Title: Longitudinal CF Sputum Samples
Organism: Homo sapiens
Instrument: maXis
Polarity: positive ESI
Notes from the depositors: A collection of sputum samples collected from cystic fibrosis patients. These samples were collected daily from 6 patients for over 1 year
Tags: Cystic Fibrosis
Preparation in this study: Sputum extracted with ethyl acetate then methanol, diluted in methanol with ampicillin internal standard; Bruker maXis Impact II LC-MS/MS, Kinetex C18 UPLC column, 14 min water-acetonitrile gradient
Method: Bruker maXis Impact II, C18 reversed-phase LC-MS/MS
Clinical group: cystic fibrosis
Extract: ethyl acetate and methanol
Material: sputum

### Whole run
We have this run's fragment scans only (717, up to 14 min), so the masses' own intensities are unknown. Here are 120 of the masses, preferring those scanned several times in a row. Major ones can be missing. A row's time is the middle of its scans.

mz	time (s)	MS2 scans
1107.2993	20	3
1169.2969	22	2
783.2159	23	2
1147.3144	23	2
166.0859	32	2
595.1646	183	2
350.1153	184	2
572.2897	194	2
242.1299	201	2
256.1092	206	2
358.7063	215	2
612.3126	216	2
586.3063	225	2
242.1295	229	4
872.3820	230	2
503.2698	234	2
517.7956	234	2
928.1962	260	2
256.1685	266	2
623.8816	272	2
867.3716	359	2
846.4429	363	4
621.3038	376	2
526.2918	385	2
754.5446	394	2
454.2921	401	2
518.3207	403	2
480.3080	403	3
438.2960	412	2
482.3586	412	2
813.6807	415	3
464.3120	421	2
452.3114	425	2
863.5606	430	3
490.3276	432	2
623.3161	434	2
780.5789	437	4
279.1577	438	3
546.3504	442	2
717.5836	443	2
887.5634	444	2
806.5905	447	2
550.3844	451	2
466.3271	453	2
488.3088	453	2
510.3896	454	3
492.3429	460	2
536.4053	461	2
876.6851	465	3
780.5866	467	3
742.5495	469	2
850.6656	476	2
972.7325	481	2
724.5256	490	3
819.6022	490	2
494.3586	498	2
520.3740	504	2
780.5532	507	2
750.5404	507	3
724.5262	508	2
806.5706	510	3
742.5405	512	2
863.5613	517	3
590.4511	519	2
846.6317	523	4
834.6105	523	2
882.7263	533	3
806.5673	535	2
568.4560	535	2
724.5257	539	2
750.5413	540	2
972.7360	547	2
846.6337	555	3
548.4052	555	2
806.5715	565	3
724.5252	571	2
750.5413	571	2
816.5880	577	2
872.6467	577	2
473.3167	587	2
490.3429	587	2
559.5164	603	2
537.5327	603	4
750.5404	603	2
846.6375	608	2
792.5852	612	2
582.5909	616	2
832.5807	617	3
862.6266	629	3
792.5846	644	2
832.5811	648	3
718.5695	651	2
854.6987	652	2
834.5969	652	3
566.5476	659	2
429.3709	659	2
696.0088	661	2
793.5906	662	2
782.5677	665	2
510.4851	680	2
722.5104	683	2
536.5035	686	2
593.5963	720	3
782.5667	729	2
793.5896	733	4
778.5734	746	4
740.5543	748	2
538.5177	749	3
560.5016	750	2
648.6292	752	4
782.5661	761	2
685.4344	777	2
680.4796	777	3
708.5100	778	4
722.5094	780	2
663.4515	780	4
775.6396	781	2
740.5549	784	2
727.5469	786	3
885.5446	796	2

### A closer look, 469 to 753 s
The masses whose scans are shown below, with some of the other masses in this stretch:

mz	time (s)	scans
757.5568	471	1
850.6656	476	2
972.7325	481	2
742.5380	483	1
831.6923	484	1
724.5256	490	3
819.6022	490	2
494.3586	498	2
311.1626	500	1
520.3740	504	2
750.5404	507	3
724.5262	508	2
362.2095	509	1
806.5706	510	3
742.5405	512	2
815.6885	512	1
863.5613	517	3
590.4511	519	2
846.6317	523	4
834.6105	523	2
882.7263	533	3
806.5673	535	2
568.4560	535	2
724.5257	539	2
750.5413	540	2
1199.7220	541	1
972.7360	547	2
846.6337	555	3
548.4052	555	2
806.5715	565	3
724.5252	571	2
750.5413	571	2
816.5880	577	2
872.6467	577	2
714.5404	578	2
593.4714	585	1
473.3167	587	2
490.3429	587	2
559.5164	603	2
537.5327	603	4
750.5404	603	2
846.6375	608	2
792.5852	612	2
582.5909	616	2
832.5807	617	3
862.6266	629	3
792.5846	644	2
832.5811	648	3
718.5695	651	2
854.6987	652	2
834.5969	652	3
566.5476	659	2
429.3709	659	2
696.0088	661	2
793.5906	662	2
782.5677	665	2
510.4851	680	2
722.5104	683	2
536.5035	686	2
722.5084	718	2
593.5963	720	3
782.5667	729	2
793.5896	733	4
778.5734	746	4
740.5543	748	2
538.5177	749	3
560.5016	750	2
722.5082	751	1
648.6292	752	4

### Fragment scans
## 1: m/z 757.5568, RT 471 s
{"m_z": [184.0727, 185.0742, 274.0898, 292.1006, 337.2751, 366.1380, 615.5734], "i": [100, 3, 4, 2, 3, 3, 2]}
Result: A weak lead: PC 34:3, C42H78NO8P, [M+H]+. What was isolated is the M+1 isotope of that ion. Confidence 0.52.

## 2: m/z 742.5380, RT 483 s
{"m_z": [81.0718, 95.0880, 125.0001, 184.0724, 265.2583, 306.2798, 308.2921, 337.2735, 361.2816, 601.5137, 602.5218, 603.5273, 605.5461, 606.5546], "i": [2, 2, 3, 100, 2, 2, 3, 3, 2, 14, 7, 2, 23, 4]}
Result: Ion formula C41H77NO8P+; adduct and structure open. Confidence 1.00. Likely class: Glycerophospholipids.
Annotated peaks: 601.5137 = C39H69O4+; 602.5218 = C35H73NO4P+; 605.5461 = C39H73O4+

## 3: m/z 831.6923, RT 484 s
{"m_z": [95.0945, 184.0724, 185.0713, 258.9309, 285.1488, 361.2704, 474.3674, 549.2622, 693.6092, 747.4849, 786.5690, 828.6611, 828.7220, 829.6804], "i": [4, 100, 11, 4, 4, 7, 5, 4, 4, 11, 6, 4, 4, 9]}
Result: Tentative composition C47H96N2O7P+. Confidence 0.74.
Annotated peaks: 474.3674 = C26H53NO4P+

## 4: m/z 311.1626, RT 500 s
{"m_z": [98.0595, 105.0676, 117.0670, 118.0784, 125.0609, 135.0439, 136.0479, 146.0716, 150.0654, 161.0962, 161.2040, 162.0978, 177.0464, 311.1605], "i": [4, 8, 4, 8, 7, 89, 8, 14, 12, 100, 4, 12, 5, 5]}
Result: Avobenzone, C20H22O3, [M+H]+, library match (level 2). SMILES COc1ccc(C(=O)CC(=O)c2ccc(C(C)(C)C)cc2)cc1 Regioisomers cannot be ruled out by MS2.
Annotated peaks: 135.0439 = C8H7O2+ methylenedioxybenzyl or methoxybenzoyl; 146.0716 = C10H10O+•; 161.0962 = C11H13O+ (piece *C(=O)c1ccc(C(C)(C)C)cc1); 311.1605 = precursor

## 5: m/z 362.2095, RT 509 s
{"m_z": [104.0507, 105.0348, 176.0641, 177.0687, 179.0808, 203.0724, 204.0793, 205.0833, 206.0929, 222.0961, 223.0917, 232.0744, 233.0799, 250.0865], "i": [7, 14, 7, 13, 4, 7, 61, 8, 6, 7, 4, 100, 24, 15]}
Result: Formula candidates: C16H32N3O4S+ 0.08. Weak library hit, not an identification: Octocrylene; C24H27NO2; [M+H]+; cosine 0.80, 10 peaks.

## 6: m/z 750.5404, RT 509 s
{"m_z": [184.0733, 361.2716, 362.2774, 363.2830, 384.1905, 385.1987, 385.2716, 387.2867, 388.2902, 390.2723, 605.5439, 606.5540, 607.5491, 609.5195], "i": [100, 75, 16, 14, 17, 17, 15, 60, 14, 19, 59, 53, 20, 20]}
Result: Ion formula C43H77NO7P+; adduct and structure open. This scan alone may not settle the call. Confidence 0.94.
Annotated peaks: 361.2716 = C23H37O3+; 384.1905 = C19H31NO5P+; 387.2867 = C25H39O3+

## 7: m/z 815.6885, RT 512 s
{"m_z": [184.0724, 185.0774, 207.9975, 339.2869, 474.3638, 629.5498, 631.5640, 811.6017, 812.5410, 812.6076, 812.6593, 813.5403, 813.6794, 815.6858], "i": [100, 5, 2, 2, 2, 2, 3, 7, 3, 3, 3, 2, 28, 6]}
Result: A weak lead: SM 42:2;O2, C47H93N2O6P, [M+H]+. What was isolated is the M+2 isotope of that ion. Confidence 0.65.

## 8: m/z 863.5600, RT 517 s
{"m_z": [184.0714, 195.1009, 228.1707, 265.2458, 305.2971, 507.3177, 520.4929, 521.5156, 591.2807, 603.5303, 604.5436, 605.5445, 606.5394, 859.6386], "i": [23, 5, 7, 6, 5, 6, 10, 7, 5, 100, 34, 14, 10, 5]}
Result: Likely formula C45H83O13P ([M+H]+, ion C45H84O13P+). Confidence 0.78.
Annotated peaks: 195.1009 = C11H15O3+; 507.3177 = C25H47O10+; 603.5303 = C39H71O4+; 604.5436 = C39H72O4+•

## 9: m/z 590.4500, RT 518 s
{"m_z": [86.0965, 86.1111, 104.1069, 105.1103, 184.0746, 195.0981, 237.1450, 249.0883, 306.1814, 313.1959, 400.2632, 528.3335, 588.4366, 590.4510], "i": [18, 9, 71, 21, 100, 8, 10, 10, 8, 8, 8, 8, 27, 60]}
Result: Likely formula C32H64NO6P ([M+H]+, ion C32H65NO6P+). Confidence 0.89. Likely class: Glycerophospholipids.
Annotated peaks: 86.0965 = C5H12N+; 104.1069 = C5H14NO+; 249.0883 = C10H18O5P+; 306.1814 = C14H29NO4P+; 590.4510 = precursor

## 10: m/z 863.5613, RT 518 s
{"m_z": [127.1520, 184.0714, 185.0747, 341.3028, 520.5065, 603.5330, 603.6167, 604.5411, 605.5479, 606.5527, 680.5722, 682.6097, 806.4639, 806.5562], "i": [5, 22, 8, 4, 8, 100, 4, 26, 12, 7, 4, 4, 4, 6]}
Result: Likely formula C45H83O13P ([M+H]+, ion C45H84O13P+). Confidence 0.83. Likely class: Glycerophospholipids.
Annotated peaks: 341.3028 = C21H41O3+; 603.5330 = C39H71O4+; 604.5411 = C39H72O4+•; 605.5479 = C39H73O4+

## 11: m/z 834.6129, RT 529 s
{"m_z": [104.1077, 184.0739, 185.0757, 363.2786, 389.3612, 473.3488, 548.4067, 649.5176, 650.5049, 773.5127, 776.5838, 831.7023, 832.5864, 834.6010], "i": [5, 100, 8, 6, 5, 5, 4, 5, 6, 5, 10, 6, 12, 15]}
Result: Tentative composition C47H90KNO6P+. This ion alone may not settle the call. Confidence 0.59.
Annotated peaks: 473.3488 = C25H55KO3P+; 650.5049 = C37H74KNO3P+

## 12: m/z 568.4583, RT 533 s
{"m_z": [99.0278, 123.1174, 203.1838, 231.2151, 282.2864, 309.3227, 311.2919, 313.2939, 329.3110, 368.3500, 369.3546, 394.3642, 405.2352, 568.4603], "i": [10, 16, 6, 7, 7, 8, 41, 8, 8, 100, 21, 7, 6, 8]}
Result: Tentative composition C33H62NO6+. This scan alone may not settle the call. Confidence 0.67.
Annotated peaks: 123.1174 = C9H15+; 311.2919 = C20H39O2+; 368.3500 = C23H46NO2+; 568.4603 = precursor
Chance of each structure for C33H61NO6 [M+H]+: CCCCCCCCCCCCCCCCCC(=O)OCCN1C(C)(C)CC(OC(=O)CCC(=O)O)CC1(C)C (in silico) 0.13; something else 0.87

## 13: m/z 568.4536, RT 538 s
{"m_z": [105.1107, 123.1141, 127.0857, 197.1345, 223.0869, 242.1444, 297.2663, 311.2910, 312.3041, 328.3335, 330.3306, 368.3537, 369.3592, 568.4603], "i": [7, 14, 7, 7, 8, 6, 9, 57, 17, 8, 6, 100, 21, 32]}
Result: Tentative composition C33H62NO6+. This scan alone may not settle the call.

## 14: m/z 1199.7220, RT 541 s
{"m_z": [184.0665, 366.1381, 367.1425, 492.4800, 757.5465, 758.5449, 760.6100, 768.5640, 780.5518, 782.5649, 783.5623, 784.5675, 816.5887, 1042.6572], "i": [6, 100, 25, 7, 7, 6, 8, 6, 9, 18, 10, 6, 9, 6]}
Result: Tentative composition C58H107N2O23+. Confidence 0.58.
Annotated peaks: 366.1381 = C14H24NO10+; 757.5465 = C42H77O11+; 760.6100 = C46H82NO7+; 768.5640 = C43H78NO10+; 783.5623 = C44H79O11+
Chance of each structure for C58H106N2O23 [M+H]+: GA1 d18:1/14:0, CCCCCCCCCCCCCC=CC(O)C(COC1OC(CO)C(OC2OC(CO)C(OC3OC(CO)C(O)C(OC4OC(CO)C(O)C(O)C4O)C3NC(C)=O)C(O)C2O)C(O)C1O)NC(=O)CCCCCCCCCCCCC 0.10; GA1 d18:0/36:5, CCCCC=CCCCCCCCC(=O)NC(COC1OC(CO)C(OC2OC(CO)C(OC3OC(CO)C(O)C(OC4OC(CO)C(O)C(O)C4O)C3NC(C)=O)C(O)C2O)C(O)C1O)C(O)CCCCCCCCCCCCCCC 0.08; Gb4Cer d18:0/14:1, CCCCC=CCCCCCCCC(=O)NC(COC1OC(CO)C(OC2OC(CO)C(OC3OC(CO)C(O)C(OC4OC(CO)C(O)C(O)C4NC(C)=O)C3O)C(O)C2O)C(O)C1O)C(O)CCCCCCCCCCCCCCC 0.07; Gb4Cer d18:1/14:0, CCCCCCCCCCCCCC=CC(O)C(COC1OC(CO)C(OC2OC(CO)C(OC3OC(CO)C(O)C(OC4OC(CO)C(O)C(O)C4NC(C)=O)C3O)C(O)C2O)C(O)C1O)NC(=O)CCCCCCCCCCCCC 0.05; GA1 d20:1/12:0, CCCCCCCCCCCCCCCC=CC(O)C(COC1OC(CO)C(OC2OC(CO)C(OC3OC(CO)C(O)C(OC4OC(CO)C(O)C(O)C4O)C3NC(C)=O)C(O)C2O)C(O)C1O)NC(=O)CCCCCCCCCCC 0.04; something else 0.66

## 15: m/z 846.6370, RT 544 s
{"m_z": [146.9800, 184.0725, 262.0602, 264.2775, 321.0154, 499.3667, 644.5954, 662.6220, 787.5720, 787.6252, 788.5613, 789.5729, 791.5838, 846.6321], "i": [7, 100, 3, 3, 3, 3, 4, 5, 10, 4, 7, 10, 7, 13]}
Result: A weak lead: PC O-42:7, C50H88NO7P, [M+H]+. This scan alone may not settle the call. Confidence 0.69.
Annotated peaks: 644.5954 = C42H78NO3+; 788.5613 = C46H79NO7P+ (C4H10 lost); 789.5729 = C47H82O7P+ (C3H7N lost); 846.6321 = precursor

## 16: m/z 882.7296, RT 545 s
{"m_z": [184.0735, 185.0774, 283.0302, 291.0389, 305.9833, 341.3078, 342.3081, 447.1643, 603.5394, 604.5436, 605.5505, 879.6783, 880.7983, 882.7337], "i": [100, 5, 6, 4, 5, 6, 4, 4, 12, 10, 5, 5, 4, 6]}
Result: A weak lead: PC O-44:3, C52H100NO7P, [M+H]+. Confidence 0.56.
Annotated peaks: 604.5436 = C35H75NO4P+; 605.5505 = C39H73O4+; 882.7337 = precursor

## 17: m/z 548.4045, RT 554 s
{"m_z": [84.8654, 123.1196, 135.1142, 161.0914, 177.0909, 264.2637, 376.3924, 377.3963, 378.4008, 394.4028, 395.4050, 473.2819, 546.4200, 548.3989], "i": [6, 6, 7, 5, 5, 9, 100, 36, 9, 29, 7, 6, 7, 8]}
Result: Tentative composition C29H59NO6P+. This scan alone may not settle the call. Confidence 0.69.
Annotated peaks: 177.0909 = C11H13O2+; 376.3924 = C26H50N+; 394.4028 = C26H52NO+

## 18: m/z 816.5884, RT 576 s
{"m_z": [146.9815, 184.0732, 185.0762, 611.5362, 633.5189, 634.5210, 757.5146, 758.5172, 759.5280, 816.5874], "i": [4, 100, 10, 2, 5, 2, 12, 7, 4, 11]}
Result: Tentative composition C46H84NNaO7P+. Confidence 0.85. Likely class: Glycerophospholipids.
Annotated peaks: 757.5146 = C43H75NaO7P+ (C3H9N lost); 816.5874 = precursor

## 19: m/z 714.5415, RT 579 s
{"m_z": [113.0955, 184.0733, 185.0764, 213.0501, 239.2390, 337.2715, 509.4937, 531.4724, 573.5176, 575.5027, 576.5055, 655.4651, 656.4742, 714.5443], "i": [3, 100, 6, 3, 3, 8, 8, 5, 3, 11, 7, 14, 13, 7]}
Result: Tentative composition C40H77NO7P+. Confidence 0.58. Likely class: Glycerophospholipids.
Annotated peaks: 337.2715 = C21H37O3+; 531.4724 = C35H63O3+; 575.5027 = C37H67O4+; 655.4651 = C37H68O7P+ (C3H9N lost); 656.4742 = C37H69O7P+•; 714.5443 = precursor

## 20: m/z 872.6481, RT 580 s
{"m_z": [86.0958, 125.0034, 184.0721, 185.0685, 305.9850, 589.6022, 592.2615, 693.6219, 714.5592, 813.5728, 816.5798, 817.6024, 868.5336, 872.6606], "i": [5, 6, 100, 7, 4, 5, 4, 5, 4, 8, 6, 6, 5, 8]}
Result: Tentative composition C50H92NNaO7P+. This ion alone may not settle the call. Confidence 0.76.
Annotated peaks: 86.0958 = C5H12N+; 813.5728 = C47H83NaO7P+ (C3H9N lost); 817.6024 = C47H87NaO7P+ (C3H5N lost)

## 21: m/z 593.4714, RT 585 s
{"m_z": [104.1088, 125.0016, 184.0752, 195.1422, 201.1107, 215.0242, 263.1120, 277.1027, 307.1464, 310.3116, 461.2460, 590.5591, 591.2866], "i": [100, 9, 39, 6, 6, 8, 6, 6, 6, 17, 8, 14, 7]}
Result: Tentative composition C32H67NO6P+. What was isolated is the M+1 isotope of that ion.

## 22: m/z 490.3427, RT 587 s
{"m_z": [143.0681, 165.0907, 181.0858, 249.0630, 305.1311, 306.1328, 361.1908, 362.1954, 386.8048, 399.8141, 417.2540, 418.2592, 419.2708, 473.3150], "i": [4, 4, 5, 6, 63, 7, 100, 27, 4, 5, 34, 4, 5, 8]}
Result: Tentative composition C29H49NO3P+. Confidence 0.52.
Annotated peaks: 305.1311 = C17H22O3P+; 361.1908 = C21H30O3P+; 417.2540 = C25H38O3P+ (C4H11N lost); 419.2708 = C25H40O3P+ (C4H9N lost); 473.3150 = C29H46O3P+ (NH3 lost)
Chance of each structure for C29H45O3P [M+NH4]+: CC(C)(C)c1ccc(OP(C)(=O)Oc2ccc(C(C)(C)C)cc2C(C)(C)C)c(C(C)(C)C)c1 0.24; bis(2,4-ditert-butylphenyl) methyl phosphite, COP(Oc1ccc(C(C)(C)C)cc1C(C)(C)C)Oc1ccc(C(C)(C)C)cc1C(C)(C)C 0.07; something else 0.69

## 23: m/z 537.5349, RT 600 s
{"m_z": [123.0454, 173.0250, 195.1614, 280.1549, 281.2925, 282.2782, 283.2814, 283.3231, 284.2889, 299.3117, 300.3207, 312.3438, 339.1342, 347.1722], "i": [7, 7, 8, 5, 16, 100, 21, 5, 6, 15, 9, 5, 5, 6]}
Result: Tentatively N-[2-(hexadecanoylamino)ethyl]hexadecanamide, CCCCCCCCCCCCCCCC(=O)NCCNC(=O)CCCCCCCCCCCCCCC or a related isomer (C34H68N2O2, [M+H]+). Confidence 0.68. Likely class: Fatty Acyls.
Annotated peaks: 282.2782 = C18H36NO+

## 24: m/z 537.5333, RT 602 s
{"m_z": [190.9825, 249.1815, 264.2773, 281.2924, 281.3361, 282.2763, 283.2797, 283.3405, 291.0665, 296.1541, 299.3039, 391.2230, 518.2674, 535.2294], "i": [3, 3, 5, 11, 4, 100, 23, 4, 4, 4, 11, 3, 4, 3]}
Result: Ion formula C34H69N2O2+; adduct and structure open. This scan alone may not settle the call. Some main peaks are unassigned, so the spectrum may be mixed.

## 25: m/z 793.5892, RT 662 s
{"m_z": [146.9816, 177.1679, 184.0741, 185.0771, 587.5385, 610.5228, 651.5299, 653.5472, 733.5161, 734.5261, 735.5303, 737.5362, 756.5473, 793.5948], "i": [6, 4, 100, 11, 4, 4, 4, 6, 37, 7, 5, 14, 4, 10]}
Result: A weak lead: PC O-38:6, C46H82NO7P, [M+H]+. What was isolated is the M+1 isotope of that ion. Confidence 0.64.

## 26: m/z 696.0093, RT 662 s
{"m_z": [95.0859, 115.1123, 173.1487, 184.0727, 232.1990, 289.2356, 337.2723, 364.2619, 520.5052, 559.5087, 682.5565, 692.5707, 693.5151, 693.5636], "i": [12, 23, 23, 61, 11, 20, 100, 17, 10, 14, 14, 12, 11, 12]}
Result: By mass alone: 115.1123 C7H15O+, 95.0859 C7H11+.

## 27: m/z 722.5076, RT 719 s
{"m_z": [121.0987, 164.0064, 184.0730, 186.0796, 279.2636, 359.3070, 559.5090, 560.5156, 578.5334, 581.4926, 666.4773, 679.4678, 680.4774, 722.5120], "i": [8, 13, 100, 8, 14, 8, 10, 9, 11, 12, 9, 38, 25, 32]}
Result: Tentative composition C41H73NO7P+. Confidence 0.60. Likely class: Glycerophospholipids.
Annotated peaks: 559.5090 = C37H67O3+; 581.4926 = C39H65O3+; 679.4678 = C39H68O7P+ (C2H5N lost); 680.4774 = C39H69O7P+•; 722.5120 = precursor

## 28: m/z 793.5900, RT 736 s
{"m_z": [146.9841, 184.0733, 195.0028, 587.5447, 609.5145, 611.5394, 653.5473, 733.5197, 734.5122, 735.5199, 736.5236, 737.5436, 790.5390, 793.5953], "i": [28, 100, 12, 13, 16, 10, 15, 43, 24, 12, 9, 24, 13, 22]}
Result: A weak lead: PC O-38:6, C46H82NO7P, [M+H]+. What was isolated is the M+1 isotope of that ion. Confidence 0.60.

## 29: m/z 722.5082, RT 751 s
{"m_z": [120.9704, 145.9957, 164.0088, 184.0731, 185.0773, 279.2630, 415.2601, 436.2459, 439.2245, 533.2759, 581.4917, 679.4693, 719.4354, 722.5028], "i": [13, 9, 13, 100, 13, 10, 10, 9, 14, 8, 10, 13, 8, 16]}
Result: Tentative composition C41H73NO7P+. Confidence 0.74. Likely class: Glycerophospholipids.
Annotated peaks: 415.2601 = C22H40O5P+; 436.2459 = C20H39NO7P+; 439.2245 = C23H36O6P+; 581.4917 = C39H65O3+; 679.4693 = C39H68O7P+ (C2H5N lost); 722.5028 = precursor

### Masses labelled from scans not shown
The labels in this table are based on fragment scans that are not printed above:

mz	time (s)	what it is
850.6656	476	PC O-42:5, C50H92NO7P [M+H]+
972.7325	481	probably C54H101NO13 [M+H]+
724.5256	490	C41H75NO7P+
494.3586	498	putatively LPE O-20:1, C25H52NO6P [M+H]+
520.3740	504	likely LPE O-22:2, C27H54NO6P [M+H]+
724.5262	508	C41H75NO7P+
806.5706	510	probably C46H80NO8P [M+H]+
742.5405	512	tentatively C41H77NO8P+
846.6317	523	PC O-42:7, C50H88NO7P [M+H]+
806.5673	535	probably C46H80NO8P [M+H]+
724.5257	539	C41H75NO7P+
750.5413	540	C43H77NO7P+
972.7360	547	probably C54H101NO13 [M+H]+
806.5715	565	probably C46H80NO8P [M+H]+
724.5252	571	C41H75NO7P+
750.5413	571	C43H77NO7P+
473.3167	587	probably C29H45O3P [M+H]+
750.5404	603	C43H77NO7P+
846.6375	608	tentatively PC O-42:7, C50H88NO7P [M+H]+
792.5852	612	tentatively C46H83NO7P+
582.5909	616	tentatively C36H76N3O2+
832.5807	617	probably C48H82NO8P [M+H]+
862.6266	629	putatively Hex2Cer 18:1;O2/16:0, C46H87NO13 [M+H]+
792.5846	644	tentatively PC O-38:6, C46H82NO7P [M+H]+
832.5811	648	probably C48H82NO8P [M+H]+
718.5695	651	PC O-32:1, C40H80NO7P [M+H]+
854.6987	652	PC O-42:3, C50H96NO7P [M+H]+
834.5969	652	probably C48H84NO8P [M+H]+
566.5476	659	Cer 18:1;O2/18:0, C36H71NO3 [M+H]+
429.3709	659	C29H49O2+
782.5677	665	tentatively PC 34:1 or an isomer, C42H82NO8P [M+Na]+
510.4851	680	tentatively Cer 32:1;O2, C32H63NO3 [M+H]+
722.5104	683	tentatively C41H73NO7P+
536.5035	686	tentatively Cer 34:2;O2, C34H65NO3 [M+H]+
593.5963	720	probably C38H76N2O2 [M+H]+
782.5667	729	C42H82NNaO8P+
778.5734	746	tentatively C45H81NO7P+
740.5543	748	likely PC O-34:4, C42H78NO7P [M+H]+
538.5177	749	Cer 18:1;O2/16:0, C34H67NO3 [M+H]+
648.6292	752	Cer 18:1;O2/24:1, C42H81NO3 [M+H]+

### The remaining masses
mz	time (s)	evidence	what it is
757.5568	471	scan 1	perhaps an isotope peak of C42H79NO8P+
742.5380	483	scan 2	C41H77NO8P+
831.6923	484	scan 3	tentatively C47H96N2O7P+
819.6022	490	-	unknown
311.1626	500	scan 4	putatively Avobenzone, C20H22O3 [M+H]+
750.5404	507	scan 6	probably C43H77NO7P+
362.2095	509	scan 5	unknown
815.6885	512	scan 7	perhaps an isotope peak of C47H94N2O6P+
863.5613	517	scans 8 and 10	probably C45H83O13P [M+H]+
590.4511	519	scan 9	probably C32H64NO6P [M+H]+
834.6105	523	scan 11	tentatively C47H90KNO6P+
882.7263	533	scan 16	tentatively PC O-44:3, C52H100NO7P [M+H]+
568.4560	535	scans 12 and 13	tentatively C33H62NO6+
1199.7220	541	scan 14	tentatively C58H107N2O23+
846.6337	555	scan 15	tentatively PC O-42:7, C50H88NO7P [M+H]+
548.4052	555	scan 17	tentatively C29H59NO6P+
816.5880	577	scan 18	tentatively C46H84NNaO7P+
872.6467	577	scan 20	tentatively C50H92NNaO7P+
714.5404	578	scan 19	tentatively C40H77NO7P+
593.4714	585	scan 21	perhaps an isotope peak of C32H67NO6P+
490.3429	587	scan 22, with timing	probably [M+NH4]+ of the molecule that gives 473.3167 (C29H45O3P)
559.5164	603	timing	probably [M+Na]+ of the molecule that gives 537.5327 (tentatively N-[2-(hexadecanoylamino)ethyl]hexadecanamide or an isomer), usually a lab contaminant
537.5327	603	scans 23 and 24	tentatively N-[2-(hexadecanoylamino)ethyl]hexadecanamide or an isomer, C34H68N2O2 [M+H]+, usually a lab contaminant
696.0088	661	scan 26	unknown
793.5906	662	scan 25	perhaps an isotope peak of C46H83NO7P+
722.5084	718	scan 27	tentatively C41H73NO7P+
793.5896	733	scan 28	perhaps an isotope peak of C46H83NO7P+
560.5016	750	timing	probably [M+Na]+ of the molecule that gives 538.5177 (Cer 18:1;O2/16:0)
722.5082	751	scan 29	tentatively C41H73NO7P+

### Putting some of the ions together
- At 587 s, 2 masses probably come from one molecule, C29H45O3P: 473.3167 [M+H]+ and 490.3429 [M+NH4]+.
- At 603 s, 2 masses probably come from one molecule, tentatively N-[2-(hexadecanoylamino)ethyl]hexadecanamide or an isomer (C34H68N2O2), usually a lab contaminant: 537.5327 [M+H]+ and 559.5164 [M+Na]+.
- At 749 s, 2 masses probably come from one molecule, Cer 18:1;O2/16:0 (C34H67NO3): 538.5177 [M+H]+ and 560.5016 [M+Na]+.